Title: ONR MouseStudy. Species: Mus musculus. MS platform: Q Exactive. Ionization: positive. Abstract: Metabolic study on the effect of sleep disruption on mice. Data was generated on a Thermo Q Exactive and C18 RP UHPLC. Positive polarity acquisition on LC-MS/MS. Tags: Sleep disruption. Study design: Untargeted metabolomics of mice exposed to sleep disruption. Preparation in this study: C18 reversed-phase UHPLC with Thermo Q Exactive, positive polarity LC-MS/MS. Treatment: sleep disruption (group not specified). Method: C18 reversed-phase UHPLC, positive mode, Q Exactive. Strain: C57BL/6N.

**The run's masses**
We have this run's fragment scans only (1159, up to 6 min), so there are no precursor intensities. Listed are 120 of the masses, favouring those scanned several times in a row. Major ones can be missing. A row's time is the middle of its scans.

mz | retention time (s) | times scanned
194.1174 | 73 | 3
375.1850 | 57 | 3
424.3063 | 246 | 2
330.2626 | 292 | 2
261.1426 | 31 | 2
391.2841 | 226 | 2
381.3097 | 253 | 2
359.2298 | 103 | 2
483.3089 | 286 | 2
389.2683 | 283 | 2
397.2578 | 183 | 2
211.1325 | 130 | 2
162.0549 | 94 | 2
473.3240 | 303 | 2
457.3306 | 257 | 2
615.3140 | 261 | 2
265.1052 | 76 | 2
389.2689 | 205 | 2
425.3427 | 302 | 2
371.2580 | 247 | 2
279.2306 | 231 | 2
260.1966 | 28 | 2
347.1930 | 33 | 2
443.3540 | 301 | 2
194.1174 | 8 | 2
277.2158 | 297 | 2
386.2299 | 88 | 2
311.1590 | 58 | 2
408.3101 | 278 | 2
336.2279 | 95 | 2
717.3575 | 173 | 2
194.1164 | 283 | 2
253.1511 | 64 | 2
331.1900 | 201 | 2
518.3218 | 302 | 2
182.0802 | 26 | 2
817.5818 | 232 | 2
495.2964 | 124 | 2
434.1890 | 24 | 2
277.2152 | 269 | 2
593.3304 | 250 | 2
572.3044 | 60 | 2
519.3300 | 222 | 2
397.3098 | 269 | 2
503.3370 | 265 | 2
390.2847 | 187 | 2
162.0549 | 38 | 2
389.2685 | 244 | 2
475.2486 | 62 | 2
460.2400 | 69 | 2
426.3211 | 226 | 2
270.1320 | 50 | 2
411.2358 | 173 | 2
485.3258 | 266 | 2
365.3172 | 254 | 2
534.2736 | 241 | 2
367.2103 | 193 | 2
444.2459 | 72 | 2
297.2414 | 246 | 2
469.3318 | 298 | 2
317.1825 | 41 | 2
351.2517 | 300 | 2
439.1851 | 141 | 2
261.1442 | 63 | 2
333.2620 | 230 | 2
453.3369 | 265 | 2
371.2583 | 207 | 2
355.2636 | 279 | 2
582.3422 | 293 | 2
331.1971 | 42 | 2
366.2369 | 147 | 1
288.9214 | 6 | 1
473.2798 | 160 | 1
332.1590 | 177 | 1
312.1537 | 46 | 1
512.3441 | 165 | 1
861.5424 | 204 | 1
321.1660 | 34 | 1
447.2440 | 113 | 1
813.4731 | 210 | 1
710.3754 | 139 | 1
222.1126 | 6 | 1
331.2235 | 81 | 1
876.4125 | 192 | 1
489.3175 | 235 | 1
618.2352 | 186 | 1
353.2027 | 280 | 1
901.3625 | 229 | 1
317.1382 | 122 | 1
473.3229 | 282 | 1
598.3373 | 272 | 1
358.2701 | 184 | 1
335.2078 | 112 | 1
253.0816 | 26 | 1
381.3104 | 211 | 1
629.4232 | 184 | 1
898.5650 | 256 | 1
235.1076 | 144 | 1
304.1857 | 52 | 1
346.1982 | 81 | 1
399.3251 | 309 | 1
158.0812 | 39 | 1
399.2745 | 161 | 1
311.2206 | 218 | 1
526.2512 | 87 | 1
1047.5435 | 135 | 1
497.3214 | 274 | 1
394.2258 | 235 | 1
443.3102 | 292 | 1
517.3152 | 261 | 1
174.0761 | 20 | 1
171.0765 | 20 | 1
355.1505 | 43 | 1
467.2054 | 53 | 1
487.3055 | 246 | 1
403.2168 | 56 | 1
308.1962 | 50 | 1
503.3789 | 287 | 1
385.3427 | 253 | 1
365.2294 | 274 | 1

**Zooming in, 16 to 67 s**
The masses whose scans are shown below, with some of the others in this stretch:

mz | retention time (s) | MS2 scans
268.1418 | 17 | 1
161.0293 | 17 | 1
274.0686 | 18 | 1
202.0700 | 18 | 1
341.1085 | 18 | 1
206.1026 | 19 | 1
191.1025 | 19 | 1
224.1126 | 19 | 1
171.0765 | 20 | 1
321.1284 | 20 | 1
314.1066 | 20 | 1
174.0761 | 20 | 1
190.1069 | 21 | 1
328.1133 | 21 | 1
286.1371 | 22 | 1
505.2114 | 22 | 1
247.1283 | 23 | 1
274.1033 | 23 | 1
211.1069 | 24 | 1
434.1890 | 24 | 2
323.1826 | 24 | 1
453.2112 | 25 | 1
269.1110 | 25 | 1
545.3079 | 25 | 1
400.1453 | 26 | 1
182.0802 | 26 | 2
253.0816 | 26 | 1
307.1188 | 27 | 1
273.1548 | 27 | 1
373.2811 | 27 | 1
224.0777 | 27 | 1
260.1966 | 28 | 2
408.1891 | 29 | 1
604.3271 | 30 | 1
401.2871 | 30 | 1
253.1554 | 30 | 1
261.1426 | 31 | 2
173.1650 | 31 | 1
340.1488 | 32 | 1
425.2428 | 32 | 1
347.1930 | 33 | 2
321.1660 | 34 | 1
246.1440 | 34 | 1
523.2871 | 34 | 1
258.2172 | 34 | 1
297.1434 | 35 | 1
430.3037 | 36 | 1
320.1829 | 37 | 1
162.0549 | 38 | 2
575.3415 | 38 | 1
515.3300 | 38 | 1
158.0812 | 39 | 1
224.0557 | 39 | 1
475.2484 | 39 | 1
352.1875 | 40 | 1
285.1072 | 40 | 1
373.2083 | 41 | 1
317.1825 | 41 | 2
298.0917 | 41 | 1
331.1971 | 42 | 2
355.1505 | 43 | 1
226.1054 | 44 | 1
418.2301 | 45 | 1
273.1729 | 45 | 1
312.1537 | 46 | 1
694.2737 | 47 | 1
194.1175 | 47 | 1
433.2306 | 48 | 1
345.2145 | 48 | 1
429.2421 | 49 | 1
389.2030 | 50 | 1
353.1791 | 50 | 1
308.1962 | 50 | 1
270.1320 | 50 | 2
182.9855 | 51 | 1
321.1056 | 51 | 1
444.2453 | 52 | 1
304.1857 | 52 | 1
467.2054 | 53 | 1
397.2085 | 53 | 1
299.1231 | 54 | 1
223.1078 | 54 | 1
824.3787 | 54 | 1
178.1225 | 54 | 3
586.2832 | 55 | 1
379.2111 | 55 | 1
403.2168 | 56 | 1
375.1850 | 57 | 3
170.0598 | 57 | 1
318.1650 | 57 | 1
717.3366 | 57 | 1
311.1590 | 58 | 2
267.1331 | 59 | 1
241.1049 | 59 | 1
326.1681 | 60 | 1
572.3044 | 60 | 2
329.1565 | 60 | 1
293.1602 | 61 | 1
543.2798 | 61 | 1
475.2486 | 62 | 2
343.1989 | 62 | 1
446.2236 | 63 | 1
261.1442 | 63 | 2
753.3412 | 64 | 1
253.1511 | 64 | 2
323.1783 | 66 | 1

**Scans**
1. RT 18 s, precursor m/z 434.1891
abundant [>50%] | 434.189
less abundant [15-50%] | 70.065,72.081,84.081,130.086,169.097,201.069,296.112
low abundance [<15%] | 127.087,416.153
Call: C17H32N5O4S2+; most likely C17H31N5O4S2 as [M+H]+. No structure assigned. This scan alone may not settle the call. Estimated probability 0.81.
Fragment ions: 70.065 C4H8N+ | 72.081 C4H10N+ | 84.081 C5H10N+ | 127.087 C6H11N2O+ | 130.086 C6H12NO2+ | 169.097 C8H13N2O2+ | 416.153 C17H28N4O4S2+• | 434.189 precursor

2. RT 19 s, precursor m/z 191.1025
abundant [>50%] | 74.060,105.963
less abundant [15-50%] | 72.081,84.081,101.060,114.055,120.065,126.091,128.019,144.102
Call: C7H15N2O4+; most likely C7H14N2O4 as [M+H]+. No structure assigned. Estimated probability 0.90.
Fragment ions: 72.081 C4H10N+ | 74.060 C3H8NO+ | 84.081 C5H10N+ | 101.060 C5H9O2+ (C2H6N2O2 lost) | 114.055 C5H8NO2+ (C2H7NO2 lost) | 120.065 C4H10NO3+ (C3H5NO lost)
Candidates for C7H14N2O4 [M+H]+, with the chance of each: alanyl-threonine, CC(N)C(=O)NC(C(=O)O)C(C)O 0.06 | 2-(3-aminopropanoylamino)-3-hydroxybutanoic acid, CC(O)C(NC(=O)CCN)C(=O)O 0.05 | H-thr-ala-oh, CC(NC(=O)C(N)C(C)O)C(=O)O 0.04 | other 0.85

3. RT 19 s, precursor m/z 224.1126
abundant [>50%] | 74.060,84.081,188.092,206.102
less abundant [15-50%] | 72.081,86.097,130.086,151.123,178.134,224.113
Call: C8H18NO6+; most likely C8H17NO6 as [M+H]+. No structure assigned. Estimated probability 0.98. Likely class: Organooxygen compounds.
Fragment ions: 72.081 C4H10N+ | 74.060 C3H8NO+ | 84.081 C5H10N+ | 86.097 C5H12N+ | 130.086 C6H12NO2+ (C2H6O4 lost) | 188.092 C8H14NO4+ (2 H2O lost) | 206.102 C8H16NO5+ (H2O lost) | 224.113 precursor
Candidates for C8H17NO6 [M+H]+, with the chance of each: O=CC(NCCO)C(O)C(O)C(O)CO (in silico) 0.09 | 3-(2-hydroxyethylamino)-6-(hydroxymethyl)oxane-2,4,5-triol, OCCNC1C(O)OC(CO)C(O)C1O 0.03 | other 0.88

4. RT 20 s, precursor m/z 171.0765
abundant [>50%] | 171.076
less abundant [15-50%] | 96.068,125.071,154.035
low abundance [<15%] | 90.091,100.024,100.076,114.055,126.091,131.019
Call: Best ion formula, uncertain: C7H11N2O3+. Estimated probability 0.54.
Fragment ions: 100.076 C5H10NO+ (C2HNO2 lost) | 114.055 C5H8NO2+ (C2H3NO lost) | 125.071 C6H9N2O+ (CH2O2 lost) | 171.076 precursor
Candidates for C7H10N2O3 [M+H]+, with the chance of each: 1-methyl-5-imidazolelactic acid, Cn1cncc1CC(O)C(=O)O 0.44 | other 0.56

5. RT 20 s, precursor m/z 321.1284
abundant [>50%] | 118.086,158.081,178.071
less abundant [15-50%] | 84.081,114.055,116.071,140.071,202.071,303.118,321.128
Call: C12H21N2O8+; most likely C12H20N2O8 as [M+H]+. No structure assigned. Estimated probability 0.96.
Fragment ions: 84.081 C5H10N+ | 114.055 C5H8NO2+ | 116.071 C5H10NO2+ | 118.086 C5H12NO2+ | 140.071 C7H10NO2+ | 158.081 C7H12NO3+ | 178.071 C6H12NO5+ | 202.071 C8H12NO5+ | 303.118 C12H19N2O7+ (H2O lost) | 321.128 precursor
Candidates for C12H20N2O8 [M+H]+, with the chance of each: Mugineic acid, O=C(O)C(O)CCNC(C(=O)O)C(O)CN1CCC1C(=O)O 0.41 | 3-epi-3-hydroxy-2'-deoxymugineic acid, O=C(O)C(O)CCNC(CCN1CC(O)C1C(=O)O)C(=O)O 0.14 | other 0.45

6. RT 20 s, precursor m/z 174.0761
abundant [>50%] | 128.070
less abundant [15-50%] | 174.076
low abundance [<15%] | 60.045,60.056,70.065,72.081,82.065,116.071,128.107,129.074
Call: Elutes with scan 2, and the two masses fit one molecule, C7H14N2O4, as [M+H]+ there and [M+H-NH3]+ here. That would make the ion C7H12NO4+.
Fragment ions: 70.065 C4H8N+ | 82.065 C5H8N+ (C2H4O4 lost) | 116.071 C5H10NO2+ (C2H2O2 lost) | 128.070 C6H10NO2+ (CH2O2 lost) | 174.076 precursor

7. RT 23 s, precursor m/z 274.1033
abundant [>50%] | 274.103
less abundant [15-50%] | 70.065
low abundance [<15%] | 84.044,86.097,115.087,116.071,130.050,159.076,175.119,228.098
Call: Best ion formula, uncertain: C10H16N3O6+. Estimated probability 0.81.
Fragment ions: 70.065 C4H8N+ | 84.044 C4H6NO+ | 86.097 C5H12N+ | 115.087 C5H11N2O+ | 116.071 C5H10NO2+ | 130.050 C5H8NO3+ | 159.076 C6H11N2O3+ | 228.098 C9H14N3O4+ (CH2O2 lost) | 274.103 precursor

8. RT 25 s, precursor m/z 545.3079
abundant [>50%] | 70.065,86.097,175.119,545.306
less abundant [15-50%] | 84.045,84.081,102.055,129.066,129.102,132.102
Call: By mass alone: 129.066 C5H9N2O2+, 102.055 C4H8NO2+, 86.097 C5H12N+, 84.081 C5H10N+, 84.045 C4H6NO+, 70.065 C4H8N+. Possible markers: 86.097 (leucine or isoleucine immonium), 84.081 (lysine or pipecolate immonium), 84.045 (glutamate or glutamine fragment).

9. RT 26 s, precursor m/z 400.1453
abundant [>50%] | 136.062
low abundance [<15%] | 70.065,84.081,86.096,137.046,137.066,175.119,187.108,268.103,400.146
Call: C15H22N5O8+; most likely C15H21N5O8 as [M+H]+. No structure assigned. Estimated probability 0.98. Likely class: Purine nucleosides.
Fragment ions: 70.065 C4H8N+ | 84.081 C5H10N+ | 86.096 C5H12N+ | 136.062 C5H6N5+ | 137.046 C5H5N4O+ | 175.119 C6H15N4O2+ | 187.108 C8H15N2O3+ | 268.103 C10H14N5O4+ | 400.146 precursor
Candidates for C15H21N5O8 [M+H]+, with the chance of each: Nc1ncnc2c1ncn2C1OC(COC2OC(CO)C(O)C2O)C(O)C1O 0.15 | Nc1ncnc2c1ncn2C1OC(CO)C(O)C1OC1OC(CO)C(O)C1O 0.11 | Nc1ncnc2c1ncn2C1OC(CO)C(OC2OC(CO)C(O)C2O)C1O 0.04 | Nc1ncnc2c1ncn2C1OC(COC2OCC(O)C(O)C2O)C(O)C1O 0.04 | OCC1OC(Nc2ncnc3c2ncn3C2OC(CO)C(O)C2O)C(O)C1O 0.03 | other 0.63

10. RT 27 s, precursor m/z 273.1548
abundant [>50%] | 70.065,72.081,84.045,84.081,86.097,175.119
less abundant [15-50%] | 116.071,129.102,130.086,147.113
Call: Best ion formula, uncertain: C11H21N4O4+. Estimated probability 0.66.
Fragment ions: 70.065 C4H8N+ | 72.081 C4H10N+ | 84.045 C4H6NO+ | 84.081 C5H10N+ | 86.097 C5H12N+ | 116.071 C5H10NO2+ | 129.102 C6H13N2O+ | 130.086 C6H12NO2+ | 147.113 C6H15N2O2+ | 175.119 C6H15N4O2+ (C5H6O2 lost)

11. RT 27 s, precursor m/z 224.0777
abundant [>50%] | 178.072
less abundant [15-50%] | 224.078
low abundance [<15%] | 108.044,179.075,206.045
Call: C8H10N5O3+; most likely C8H9N5O3 as [M+H]+. No structure assigned. Estimated probability 0.99.
Fragment ions: 108.044 C6H6NO+ | 178.072 C7H8N5O+ (CH2O2 lost) | 224.078 precursor
Candidates for C8H9N5O3 [M+H]+, with the chance of each: 2-[(6-oxo-1,7-dihydropurin-2-yl)amino]propanoic acid, CC(Nc1nc2nc[nH]c2c(=O)[nH]1)C(=O)O 0.43 | N2-Carboxyethyl-guanine, O=C(O)CCNc1nc2nc[nH]c2c(=O)[nH]1 0.24 | other 0.33

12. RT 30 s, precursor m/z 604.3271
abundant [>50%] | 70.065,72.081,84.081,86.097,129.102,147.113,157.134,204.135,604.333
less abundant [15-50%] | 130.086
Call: By mass alone: 157.134 C8H17N2O+, 147.113 C6H15N2O2+, 130.086 C6H12NO2+, 86.097 C5H12N+, 84.081 C5H10N+, 72.081 C4H10N+, 70.065 C4H8N+. Possible markers: 86.097 (leucine or isoleucine immonium), 84.081 (lysine or pipecolate immonium), 70.065 (proline immonium).

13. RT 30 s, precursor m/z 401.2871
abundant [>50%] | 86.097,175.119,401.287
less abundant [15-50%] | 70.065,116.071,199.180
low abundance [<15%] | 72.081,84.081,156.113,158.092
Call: isoleucylleucylarginine, CCC(C)C(N)C(=O)NC(CC(C)C)C(=O)NC(CCCN=C(N)N)C(=O)O or a close isomer (C18H36N6O4, [M+H]+). Estimated probability 0.96. Likely class: Polypeptides.
Fragment ions: 70.065 C4H8N+ | 72.081 C4H10N+ | 84.081 C5H10N+ | 86.097 C5H12N+ | 116.071 C5H10NO2+ | 156.113 C7H14N3O+ | 158.092 C6H12N3O2+ | 175.119 C6H15N4O2+ | 199.180 C11H23N2O+ | 401.287 precursor

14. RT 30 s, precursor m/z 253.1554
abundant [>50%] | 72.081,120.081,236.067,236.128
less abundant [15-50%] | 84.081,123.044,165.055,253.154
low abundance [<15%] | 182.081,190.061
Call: C13H21N2O3+; most likely C13H20N2O3 as [M+H]+. No structure assigned. Estimated probability 0.93.
Fragment ions: 72.081 C4H10N+ | 84.081 C5H10N+ | 120.081 C8H10N+ | 123.044 C7H7O2+ | 165.055 C9H9O3+ (C4H12N2 lost) | 182.081 C9H12NO3+ (C4H9N lost) | 236.128 C13H18NO3+ (NH3 lost) | 253.154 precursor
Candidates for C13H20N2O3 [M+H]+, with the chance of each: NCCCCNC(Cc1ccc(O)cc1)C(=O)O 0.27 | N-(4-aminobutyl)-3-(3,4-dihydroxyphenyl)propanimidic acid, NCCCCNC(=O)CCc1ccc(O)c(O)c1 0.08 | NCCCCNC(=O)C(O)Cc1ccc(O)cc1 (in silico) 0.04 | other 0.61

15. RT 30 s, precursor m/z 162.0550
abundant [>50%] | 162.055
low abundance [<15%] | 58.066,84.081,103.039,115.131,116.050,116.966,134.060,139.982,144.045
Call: C9H8NO2+; most likely C9H7NO2 as [M+H]+. No structure assigned. Estimated probability 0.74.
Fragment ions: 116.050 C8H6N+ (CH2O2 lost) | 134.060 C8H8NO+ (CO lost) | 144.045 C9H6NO+ (H2O lost) | 162.055 precursor
Candidates for C9H7NO2 [M+H]+, with the chance of each: 3-hydroxy-1H-quinolin-2-one, O=c1[nH]c2ccccc2cc1O 0.08 | 5-Methylisatin, Cc1ccc2c(c1)C(=O)C(=O)N2 0.03 | other 0.89

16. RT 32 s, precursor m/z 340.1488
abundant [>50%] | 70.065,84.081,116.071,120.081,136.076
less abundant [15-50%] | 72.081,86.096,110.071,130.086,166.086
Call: C15H22N3O6+; most likely C15H21N3O6 as [M+H]+. No structure assigned. Estimated probability 0.93.
Fragment ions: 70.065 C4H8N+ | 72.081 C4H10N+ | 84.081 C5H10N+ | 86.096 C5H12N+ | 110.071 C5H8N3+ | 116.071 C5H10NO2+ | 120.081 C8H10N+ | 130.086 C6H12NO2+ | 136.076 C8H10NO+ | 166.086 C9H12NO2+

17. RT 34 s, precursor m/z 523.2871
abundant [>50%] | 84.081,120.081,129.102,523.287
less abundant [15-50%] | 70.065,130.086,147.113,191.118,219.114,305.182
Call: By mass alone: 147.113 C6H15N2O2+, 130.086 C6H12NO2+, 129.102 C6H13N2O+, 120.081 C8H10N+, 84.081 C5H10N+, 70.065 C4H8N+. Possible markers: 120.081 (phenylalanine immonium), 84.081 (lysine or pipecolate immonium), 70.065 (proline immonium). Tentative formulas, best first: C23H43N2O11+, score 0.20.

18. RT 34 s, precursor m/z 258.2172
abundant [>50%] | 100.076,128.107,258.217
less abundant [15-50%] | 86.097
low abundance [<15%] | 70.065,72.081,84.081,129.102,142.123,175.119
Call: Best ion formula, uncertain: C13H28N3O2+. Estimated probability 0.86.
Fragment ions: 70.065 C4H8N+ | 72.081 C4H10N+ | 84.081 C5H10N+ | 86.097 C5H12N+ | 100.076 C5H10NO+ | 128.107 C7H14NO+ | 129.102 C6H13N2O+ | 142.123 C8H16NO+ | 258.217 precursor

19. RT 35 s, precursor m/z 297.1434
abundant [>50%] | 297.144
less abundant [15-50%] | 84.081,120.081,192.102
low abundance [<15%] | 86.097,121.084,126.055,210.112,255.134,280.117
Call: Best ion formula, uncertain: C14H21N2O5+. Estimated probability 0.78.
Fragment ions: 84.081 C5H10N+ | 86.097 C5H12N+ | 120.081 C8H10N+ | 126.055 C6H8NO2+ | 192.102 C11H14NO2+ | 210.112 C11H16NO3+ (C3H5NO2 lost) | 255.134 C12H19N2O4+ (C2H2O lost) | 280.117 C14H18NO5+ (NH3 lost) | 297.144 precursor

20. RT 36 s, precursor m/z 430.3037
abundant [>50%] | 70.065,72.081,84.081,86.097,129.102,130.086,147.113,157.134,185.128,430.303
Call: Tentatively CCC(C)C(N)C(=O)NC(C(=O)NC(C)C(=O)NC(CCCCN)C(=O)O)C(C)C or a related isomer (C20H39N5O5, [M+H]+). Estimated probability 0.52. Likely class: Polypeptides.
Fragment ions: 70.065 C4H8N+ | 72.081 C4H10N+ | 84.081 C5H10N+ | 86.097 C5H12N+ | 129.102 C6H13N2O+ | 130.086 C6H12NO2+ | 147.113 C6H15N2O2+ | 157.134 C8H17N2O+ | 185.128 C9H17N2O2+ | 430.303 precursor

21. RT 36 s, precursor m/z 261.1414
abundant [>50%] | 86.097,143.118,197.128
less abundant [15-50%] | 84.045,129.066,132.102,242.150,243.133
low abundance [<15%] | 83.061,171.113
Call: By mass alone: 132.102 C6H14NO2+, 86.097 C5H12N+, 83.061 C4H7N2+. Possible markers: 86.097 (leucine or isoleucine immonium).

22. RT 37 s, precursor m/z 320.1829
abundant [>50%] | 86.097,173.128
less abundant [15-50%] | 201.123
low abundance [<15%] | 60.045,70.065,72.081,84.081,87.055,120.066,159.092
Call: C13H26N3O6+; most likely C13H25N3O6 as [M+H]+. No structure assigned. Estimated probability 0.96.
Fragment ions: 60.045 C2H6NO+ | 70.065 C4H8N+ | 72.081 C4H10N+ | 84.081 C5H10N+ | 86.097 C5H12N+ | 87.055 C3H7N2O+ | 120.066 C4H10NO3+ | 159.092 C10H11N2+ | 173.128 C8H17N2O2+ | 201.123 C9H17N2O3+

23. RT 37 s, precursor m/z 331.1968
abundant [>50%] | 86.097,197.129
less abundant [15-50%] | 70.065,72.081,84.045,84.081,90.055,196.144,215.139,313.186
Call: C14H27N4O5+; most likely C14H26N4O5 as [M+H]+. No structure assigned. Estimated probability 0.98.
Fragment ions: 70.065 C4H8N+ | 72.081 C4H10N+ | 84.045 C4H6NO+ | 84.081 C5H10N+ | 86.097 C5H12N+ | 90.055 C3H8NO2+ | 196.144 C10H18N3O+ | 197.129 C10H17N2O2+ | 215.139 C10H19N2O3+ | 313.186 C14H25N4O4+ (H2O lost)
Candidates for C14H26N4O5 [M+H]+, with the chance of each: Gln-Leu-Ala, CC(C)CC(NC(=O)C(N)CCC(N)=O)C(=O)NC(C)C(=O)O 0.23 | Gln-Ile-Ala, CCC(C)C(NC(=O)C(N)CCC(N)=O)C(=O)NC(C)C(=O)O 0.03 | other 0.74

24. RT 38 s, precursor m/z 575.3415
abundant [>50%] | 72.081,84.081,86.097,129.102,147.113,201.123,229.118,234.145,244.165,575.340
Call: C25H47N6O9+; most likely C25H46N6O9 as [M+H]+. No structure assigned. Estimated probability 0.98. Likely class: Carboxylic acids and derivatives.
Fragment ions: 72.081 C4H10N+ | 84.081 C5H10N+ | 86.097 C5H12N+ | 129.102 C6H13N2O+ | 147.113 C6H15N2O2+ | 201.123 C9H17N2O3+ | 229.118 C10H17N2O4+ | 234.145 C9H20N3O4+ | 244.165 C11H22N3O3+ | 575.340 precursor
Candidates for C25H46N6O9 [M+H]+, with the chance of each: CCC(C)C(NC(=O)C(CCC(=O)O)NC(=O)C(N)C(C)C)C(=O)NC(CO)C(=O)NC(CCCCN)C(=O)O (in silico) 0.13 | other 0.87

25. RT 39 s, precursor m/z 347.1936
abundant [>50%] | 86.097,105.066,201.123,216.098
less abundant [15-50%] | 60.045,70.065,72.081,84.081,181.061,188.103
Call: Tentatively Ser-Gln-Ile, CCC(C)C(NC(=O)C(CCC(N)=O)NC(=O)C(N)CO)C(=O)O or a related isomer (C14H26N4O6, [M+H]+). Estimated probability 0.51.
Fragment ions: 60.045 C2H6NO+ | 70.065 C4H8N+ | 72.081 C4H10N+ | 84.081 C5H10N+ | 86.097 C5H12N+ | 105.066 C3H9N2O2+ | 181.061 C8H9N2O3+ | 188.103 C7H14N3O3+ | 201.123 C9H17N2O3+ | 216.098 C8H14N3O4+
Candidates for C14H26N4O6 [M+H]+, with the chance of each: Ser-Gln-Ile, CCC(C)C(NC(=O)C(CCC(N)=O)NC(=O)C(N)CO)C(=O)O 0.12 | Gln-Ser-Ile, CCC(C)C(NC(=O)C(CO)NC(=O)C(N)CCC(N)=O)C(=O)O 0.05 | Ser-Gln-Leu, CC(C)CC(NC(=O)C(CCC(N)=O)NC(=O)C(N)CO)C(=O)O 0.04 | Gln-Ser-Leu, CC(C)CC(NC(=O)C(CO)NC(=O)C(N)CCC(N)=O)C(=O)O 0.03 | other 0.76

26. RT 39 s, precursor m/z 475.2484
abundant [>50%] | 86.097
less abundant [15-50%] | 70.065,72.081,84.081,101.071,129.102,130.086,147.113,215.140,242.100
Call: By mass alone: 147.113 C6H15N2O2+, 130.086 C6H12NO2+, 101.071 C4H9N2O+, 86.097 C5H12N+, 84.081 C5H10N+, 72.081 C4H10N+, 70.065 C4H8N+. Possible markers: 86.097 (leucine or isoleucine immonium), 84.081 (lysine or pipecolate immonium), 70.065 (proline immonium).

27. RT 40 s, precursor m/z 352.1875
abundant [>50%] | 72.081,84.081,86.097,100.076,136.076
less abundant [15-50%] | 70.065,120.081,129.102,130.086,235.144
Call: C17H26N3O5+; most likely C17H25N3O5 as [M+H]+. No structure assigned. This scan alone may not settle the call. Estimated probability 0.82.
Fragment ions: 70.065 C4H8N+ | 72.081 C4H10N+ | 84.081 C5H10N+ | 86.097 C5H12N+ | 100.076 C5H10NO+ | 120.081 C8H10N+ | 129.102 C6H13N2O+ | 130.086 C6H12NO2+ | 136.076 C8H10NO+ | 235.144 C13H19N2O2+

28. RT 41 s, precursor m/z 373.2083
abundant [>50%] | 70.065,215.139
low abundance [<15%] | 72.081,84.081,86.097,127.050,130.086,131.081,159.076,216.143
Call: C16H29N4O6+; most likely C16H28N4O6 as [M+H]+. No structure assigned. Estimated probability 0.88.
Fragment ions: 70.065 C4H8N+ | 72.081 C4H10N+ | 84.081 C5H10N+ | 86.097 C5H12N+ | 127.050 C5H7N2O2+ | 130.086 C6H12NO2+ | 131.081 C5H11N2O2+ | 159.076 C6H11N2O3+ | 215.139 C10H19N2O3+

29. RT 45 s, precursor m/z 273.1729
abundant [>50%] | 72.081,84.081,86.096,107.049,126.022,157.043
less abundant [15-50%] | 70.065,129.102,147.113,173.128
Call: By mass alone: 86.096 C5H12N+, 84.081 C5H10N+, 72.081 C4H10N+, 70.065 C4H8N+. Possible markers: 86.096 (leucine or isoleucine immonium), 84.081 (lysine or pipecolate immonium), 70.065 (proline immonium).

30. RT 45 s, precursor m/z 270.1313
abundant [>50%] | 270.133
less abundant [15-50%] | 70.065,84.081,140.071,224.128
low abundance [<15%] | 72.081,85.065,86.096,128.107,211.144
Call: By mass alone: 86.096 C5H12N+, 85.065 C5H9O+, 84.081 C5H10N+, 72.081 C4H10N+, 70.065 C4H8N+. Possible markers: 86.096 (leucine or isoleucine immonium), 84.081 (lysine or pipecolate immonium), 70.065 (proline immonium).

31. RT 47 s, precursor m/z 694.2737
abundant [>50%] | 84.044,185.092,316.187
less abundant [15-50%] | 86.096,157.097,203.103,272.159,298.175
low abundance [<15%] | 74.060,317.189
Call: By mass alone: 86.096 C5H12N+, 84.044 C4H6NO+, 74.060 C3H8NO+. Possible markers: 86.096 (leucine or isoleucine immonium), 84.044 (glutamate or glutamine fragment).

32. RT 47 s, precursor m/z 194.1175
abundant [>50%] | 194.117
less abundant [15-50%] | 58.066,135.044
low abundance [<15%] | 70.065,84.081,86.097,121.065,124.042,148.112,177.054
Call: C11H16NO2+; most likely C11H15NO2 as [M+H]+. No structure assigned. Estimated probability 0.82.
Fragment ions: 58.066 C3H8N+ | 70.065 C4H8N+ | 84.081 C5H10N+ | 86.097 C5H12N+ | 121.065 C8H9O+ (C3H7NO lost) | 135.044 C8H7O2+ (C3H9N lost) | 148.112 C10H14N+ (CH2O2 lost) | 194.117 precursor

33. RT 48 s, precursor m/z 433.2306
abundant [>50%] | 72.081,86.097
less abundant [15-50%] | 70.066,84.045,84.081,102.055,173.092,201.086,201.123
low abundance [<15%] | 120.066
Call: C18H33N4O8+; most likely C18H32N4O8 as [M+H]+. No structure assigned. Estimated probability 0.91.
Fragment ions: 70.066 C4H8N+ | 72.081 C4H10N+ | 84.045 C4H6NO+ | 84.081 C5H10N+ | 86.097 C5H12N+ | 102.055 C4H8NO2+ | 120.066 C4H10NO3+ | 173.092 C7H13N2O3+ | 201.086 C8H13N2O4+ | 201.123 C9H17N2O3+
Candidates for C18H32N4O8 [M+H]+, with the chance of each: CC(C)CC(NC(=O)C(CCC(=O)O)NC(=O)C(C)N)C(=O)NC(C(=O)O)C(C)O (in silico) 0.07 | CCC(C)C(NC(=O)C(CCC(=O)O)NC(=O)C(C)N)C(=O)NC(C(=O)O)C(C)O (in silico) 0.03 | other 0.90

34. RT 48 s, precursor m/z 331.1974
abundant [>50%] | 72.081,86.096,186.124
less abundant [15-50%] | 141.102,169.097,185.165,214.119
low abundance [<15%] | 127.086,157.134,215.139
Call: Tentatively Asn-Val-Val, CC(C)C(NC(=O)C(NC(=O)C(N)CC(N)=O)C(C)C)C(=O)O or a related isomer (C14H26N4O5, [M+H]+). Estimated probability 0.52. Likely class: Polypeptides.
Fragment ions: 72.081 C4H10N+ | 86.096 C5H12N+ | 127.086 C6H11N2O+ | 141.102 C7H13N2O+ | 157.134 C8H17N2O+ | 169.097 C8H13N2O2+ | 185.165 C10H21N2O+ | 186.124 C8H16N3O2+ | 214.119 C9H16N3O3+ | 215.139 C10H19N2O3+
Candidates for C14H26N4O5 [M+H]+, with the chance of each: Asn-Val-Val, CC(C)C(NC(=O)C(NC(=O)C(N)CC(N)=O)C(C)C)C(=O)O 0.37 | other 0.63

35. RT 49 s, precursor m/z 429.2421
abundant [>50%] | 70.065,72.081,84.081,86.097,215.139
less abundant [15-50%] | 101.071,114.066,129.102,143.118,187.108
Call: By mass alone: 129.102 C6H13N2O+, 114.066 C4H8N3O+, 101.071 C4H9N2O+, 86.097 C5H12N+, 84.081 C5H10N+, 72.081 C4H10N+, 70.065 C4H8N+. Possible markers: 86.097 (leucine or isoleucine immonium), 84.081 (lysine or pipecolate immonium), 70.065 (proline immonium).

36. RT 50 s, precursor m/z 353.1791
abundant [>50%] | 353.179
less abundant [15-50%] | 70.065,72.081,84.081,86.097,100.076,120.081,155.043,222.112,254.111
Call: Tentatively Asn-Val-Val, CC(C)C(NC(=O)C(NC(=O)C(N)CC(N)=O)C(C)C)C(=O)O or a related isomer (C14H26N4O5, [M+Na]+). Estimated probability 0.51. Likely class: Polypeptides. Another ion of the same compound would help confirm this.
Fragment ions: 70.065 C4H8N+ | 72.081 C4H10N+ | 84.081 C5H10N+ | 86.097 C5H12N+ | 100.076 C5H10NO+ | 120.081 C8H10N+ | 155.043 C4H8N2NaO3+ | 222.112 C12H16NO3+ | 254.111 C9H17N3NaO4+ (C5H9NO lost) | 353.179 precursor

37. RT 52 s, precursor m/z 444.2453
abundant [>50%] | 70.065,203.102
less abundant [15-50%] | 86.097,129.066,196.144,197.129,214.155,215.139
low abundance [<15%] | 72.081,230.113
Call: C19H34N5O7+; most likely C19H33N5O7 as [M+H]+. No structure assigned. Estimated probability 0.97. Likely class: Polypeptides.
Fragment ions: 70.065 C4H8N+ | 72.081 C4H10N+ | 86.097 C5H12N+ | 129.066 C5H9N2O2+ | 196.144 C10H18N3O+ | 197.129 C10H17N2O2+ | 203.102 C8H15N2O4+ | 214.155 C10H20N3O2+ | 215.139 C10H19N2O3+ | 230.113 C9H16N3O4+

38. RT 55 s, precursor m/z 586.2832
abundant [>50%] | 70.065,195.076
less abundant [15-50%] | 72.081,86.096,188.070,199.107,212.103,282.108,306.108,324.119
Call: C24H40N7O10+; most likely C24H39N7O10 as [M+H]+. No structure assigned. Estimated probability 0.98. Likely class: Polypeptides.
Fragment ions: 70.065 C4H8N+ | 72.081 C4H10N+ | 86.096 C5H12N+ | 188.070 C11H10NO2+ | 195.076 C9H11N2O3+ | 199.107 C9H15N2O3+ | 212.103 C9H14N3O3+ | 282.108 C12H16N3O5+ | 324.119 C14H18N3O6+

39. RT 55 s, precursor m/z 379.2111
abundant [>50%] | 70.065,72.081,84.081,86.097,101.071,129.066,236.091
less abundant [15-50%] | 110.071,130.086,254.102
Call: By mass alone: 129.066 C5H9N2O2+, 101.071 C4H9N2O+, 86.097 C5H12N+, 84.081 C5H10N+, 72.081 C4H10N+, 70.065 C4H8N+. Possible markers: 86.097 (leucine or isoleucine immonium), 84.081 (lysine or pipecolate immonium), 70.065 (proline immonium).

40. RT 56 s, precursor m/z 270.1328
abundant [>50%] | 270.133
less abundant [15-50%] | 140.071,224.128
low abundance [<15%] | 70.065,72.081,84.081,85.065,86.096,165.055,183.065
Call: C13H20NO5+; most likely C13H19NO5 as [M+H]+. No structure assigned. This scan alone may not settle the call. Estimated probability 0.71.
Fragment ions: 70.065 C4H8N+ | 72.081 C4H10N+ | 84.081 C5H10N+ | 85.065 C5H9O+ | 86.096 C5H12N+ | 140.071 C7H10NO2+ | 165.055 C9H9O3+ | 183.065 C9H11O4+ (C4H9NO lost) | 224.128 C12H18NO3+ (CH2O2 lost) | 270.133 precursor

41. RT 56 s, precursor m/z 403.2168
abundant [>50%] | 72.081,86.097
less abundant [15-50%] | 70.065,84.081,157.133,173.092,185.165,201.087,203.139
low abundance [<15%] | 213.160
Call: C17H31N4O7+; most likely C17H30N4O7 as [M+H]+. No structure assigned. Estimated probability 0.97.
Fragment ions: 70.065 C4H8N+ | 72.081 C4H10N+ | 84.081 C5H10N+ | 86.097 C5H12N+ | 157.133 C8H17N2O+ | 173.092 C7H13N2O3+ | 185.165 C10H21N2O+ | 201.087 C8H13N2O4+ | 203.139 C9H19N2O3+ | 213.160 C11H21N2O2+

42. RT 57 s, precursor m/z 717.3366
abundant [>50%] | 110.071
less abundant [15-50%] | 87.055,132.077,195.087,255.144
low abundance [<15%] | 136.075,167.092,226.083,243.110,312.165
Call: By mass alone: 110.071 C5H8N3+, 87.055 C3H7N2O+. Possible markers: 110.071 (histidine immonium).

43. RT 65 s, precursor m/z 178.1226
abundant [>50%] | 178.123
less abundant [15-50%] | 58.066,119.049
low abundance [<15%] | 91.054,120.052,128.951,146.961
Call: The ion is C11H16NO+. This scan alone may not settle the call. Estimated probability 0.98.
Fragment ions: 58.066 C3H8N+ | 91.054 C7H7+ (C4H9NO lost) | 119.049 C8H7O+ (C3H9N lost) | 178.123 precursor
Candidates for C11H16NO [M]+, with the chance of each: (2-formylphenyl)methyl-trimethylazanium, C[N+](C)(C)Cc1ccccc1C=O 0.34 | (3-formylphenyl)methyl-trimethylazanium, C[N+](C)(C)Cc1cccc(C=O)c1 0.17 | trimethyl(phenacyl)azanium, C[N+](C)(C)CC(=O)c1ccccc1 0.07 | (4-formylphenyl)methyl-trimethylazanium, C[N+](C)(C)Cc1ccc(C=O)cc1 0.05 | other 0.37

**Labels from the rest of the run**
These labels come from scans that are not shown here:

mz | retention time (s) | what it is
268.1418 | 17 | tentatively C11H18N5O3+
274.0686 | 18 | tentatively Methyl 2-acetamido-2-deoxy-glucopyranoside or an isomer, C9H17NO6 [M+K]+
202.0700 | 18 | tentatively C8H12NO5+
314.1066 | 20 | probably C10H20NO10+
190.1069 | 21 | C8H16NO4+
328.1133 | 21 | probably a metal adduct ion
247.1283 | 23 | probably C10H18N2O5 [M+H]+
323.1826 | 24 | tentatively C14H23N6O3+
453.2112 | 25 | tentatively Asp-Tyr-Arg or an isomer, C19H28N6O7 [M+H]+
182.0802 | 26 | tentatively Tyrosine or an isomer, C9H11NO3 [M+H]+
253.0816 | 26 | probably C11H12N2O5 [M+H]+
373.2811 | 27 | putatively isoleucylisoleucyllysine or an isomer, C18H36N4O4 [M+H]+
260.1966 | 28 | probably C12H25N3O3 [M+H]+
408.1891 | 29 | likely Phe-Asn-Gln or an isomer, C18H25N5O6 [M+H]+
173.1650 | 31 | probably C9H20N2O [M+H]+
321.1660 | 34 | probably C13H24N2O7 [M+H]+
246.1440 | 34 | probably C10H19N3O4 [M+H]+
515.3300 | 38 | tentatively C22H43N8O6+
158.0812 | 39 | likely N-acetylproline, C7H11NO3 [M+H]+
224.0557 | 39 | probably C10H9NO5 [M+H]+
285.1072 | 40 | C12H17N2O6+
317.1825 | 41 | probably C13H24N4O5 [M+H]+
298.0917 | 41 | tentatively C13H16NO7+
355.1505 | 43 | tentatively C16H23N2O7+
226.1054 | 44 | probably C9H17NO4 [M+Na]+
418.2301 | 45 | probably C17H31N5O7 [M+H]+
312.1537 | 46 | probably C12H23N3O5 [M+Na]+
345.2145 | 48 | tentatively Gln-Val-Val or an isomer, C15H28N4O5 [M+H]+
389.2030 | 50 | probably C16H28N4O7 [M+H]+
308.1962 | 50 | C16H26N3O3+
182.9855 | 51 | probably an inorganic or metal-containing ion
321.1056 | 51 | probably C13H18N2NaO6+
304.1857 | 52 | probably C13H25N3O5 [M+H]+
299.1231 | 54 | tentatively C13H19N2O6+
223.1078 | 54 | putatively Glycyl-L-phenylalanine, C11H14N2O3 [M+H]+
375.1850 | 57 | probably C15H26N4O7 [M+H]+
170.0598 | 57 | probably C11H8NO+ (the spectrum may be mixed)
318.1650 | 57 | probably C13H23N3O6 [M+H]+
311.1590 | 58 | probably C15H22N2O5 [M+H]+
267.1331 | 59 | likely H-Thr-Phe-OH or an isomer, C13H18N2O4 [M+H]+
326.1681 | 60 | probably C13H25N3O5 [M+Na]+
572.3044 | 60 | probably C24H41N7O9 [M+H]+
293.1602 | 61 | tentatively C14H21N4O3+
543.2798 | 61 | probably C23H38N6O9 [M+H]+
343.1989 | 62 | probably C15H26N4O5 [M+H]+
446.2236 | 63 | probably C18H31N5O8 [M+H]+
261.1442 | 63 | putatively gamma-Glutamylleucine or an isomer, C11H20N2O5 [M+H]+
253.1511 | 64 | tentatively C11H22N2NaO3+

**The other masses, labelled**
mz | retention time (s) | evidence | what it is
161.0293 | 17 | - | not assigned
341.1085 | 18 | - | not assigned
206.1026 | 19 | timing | probably [M+H-H2O]+ of the molecule that gives 224.1126 (C8H17NO6)
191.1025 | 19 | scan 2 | probably C7H14N2O4 [M+H]+
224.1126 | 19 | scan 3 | probably C8H17NO6 [M+H]+
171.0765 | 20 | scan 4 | tentatively C7H11N2O3+
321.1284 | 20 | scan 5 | probably C12H20N2O8 [M+H]+
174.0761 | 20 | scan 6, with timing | probably [M+H-NH3]+ of the molecule that gives 191.1025 (C7H14N2O4)
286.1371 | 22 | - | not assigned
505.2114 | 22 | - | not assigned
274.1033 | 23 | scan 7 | tentatively C10H16N3O6+
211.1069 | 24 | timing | probably [M+H-2H2O]+ of the molecule that gives 247.1283 (C10H18N2O5)
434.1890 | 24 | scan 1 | probably C17H31N5O4S2 [M+H]+
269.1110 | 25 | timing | probably [M+Na]+ of the molecule that gives 247.1283 (C10H18N2O5)
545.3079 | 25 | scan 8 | not assigned
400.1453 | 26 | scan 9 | probably C15H21N5O8 [M+H]+
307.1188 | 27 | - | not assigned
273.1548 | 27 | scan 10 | tentatively C11H21N4O4+
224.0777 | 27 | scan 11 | probably C8H9N5O3 [M+H]+
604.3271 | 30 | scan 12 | not assigned
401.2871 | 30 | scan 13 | isoleucylleucylarginine or an isomer, C18H36N6O4 [M+H]+
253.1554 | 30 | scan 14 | probably C13H20N2O3 [M+H]+
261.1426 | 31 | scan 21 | not assigned
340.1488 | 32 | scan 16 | probably C15H21N3O6 [M+H]+
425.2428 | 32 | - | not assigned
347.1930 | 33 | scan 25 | tentatively Ser-Gln-Ile or an isomer, C14H26N4O6 [M+H]+
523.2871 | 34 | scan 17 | not assigned
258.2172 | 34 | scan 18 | tentatively C13H28N3O2+
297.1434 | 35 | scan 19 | tentatively C14H21N2O5+
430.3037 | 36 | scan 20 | tentatively CCC(C)C(N)C(=O)NC(C(=O)NC(C)C(=O)NC(CCCCN)C(=O)O)C(C)C or an isomer, C20H39N5O5 [M+H]+
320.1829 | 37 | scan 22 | probably C13H25N3O6 [M+H]+
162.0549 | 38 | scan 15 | probably C9H7NO2 [M+H]+
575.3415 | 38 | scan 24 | probably C25H46N6O9 [M+H]+
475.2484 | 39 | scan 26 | not assigned
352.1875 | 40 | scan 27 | probably C17H25N3O5 [M+H]+
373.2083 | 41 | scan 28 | probably C16H28N4O6 [M+H]+
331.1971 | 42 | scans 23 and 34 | tentatively Asn-Val-Val or an isomer, C14H26N4O5 [M+H]+
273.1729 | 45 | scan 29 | not assigned
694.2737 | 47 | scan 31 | not assigned
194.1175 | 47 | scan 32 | probably C11H15NO2 [M+H]+
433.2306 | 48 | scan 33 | probably C18H32N4O8 [M+H]+
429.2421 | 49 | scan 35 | not assigned
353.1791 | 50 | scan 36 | tentatively Asn-Val-Val or an isomer, C14H26N4O5 [M+Na]+
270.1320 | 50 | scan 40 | probably C13H19NO5 [M+H]+
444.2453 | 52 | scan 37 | probably C19H33N5O7 [M+H]+
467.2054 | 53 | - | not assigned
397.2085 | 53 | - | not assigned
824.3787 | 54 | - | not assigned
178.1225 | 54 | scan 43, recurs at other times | probably C11H16NO+ (perhaps background, or a peak's tail)
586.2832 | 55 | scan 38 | probably C24H39N7O10 [M+H]+
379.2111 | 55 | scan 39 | not assigned
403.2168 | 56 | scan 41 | probably C17H30N4O7 [M+H]+
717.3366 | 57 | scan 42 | not assigned
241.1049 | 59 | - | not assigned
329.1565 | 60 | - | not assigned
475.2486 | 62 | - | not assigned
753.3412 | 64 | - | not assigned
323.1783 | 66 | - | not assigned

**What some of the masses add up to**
- At 19 s, 2 masses probably come from one molecule, C7H14N2O4: 191.1025 [M+H]+ and 174.0761 [M+H-NH3]+.
- At 19 s, 2 masses probably come from one molecule, C8H17NO6: 224.1126 [M+H]+ and 206.1026 [M+H-H2O]+.
- At 23 s, 3 masses probably come from one molecule, C10H18N2O5: 247.1283 [M+H]+, 269.1110 [M+Na]+ and 211.1069 [M+H-2H2O]+.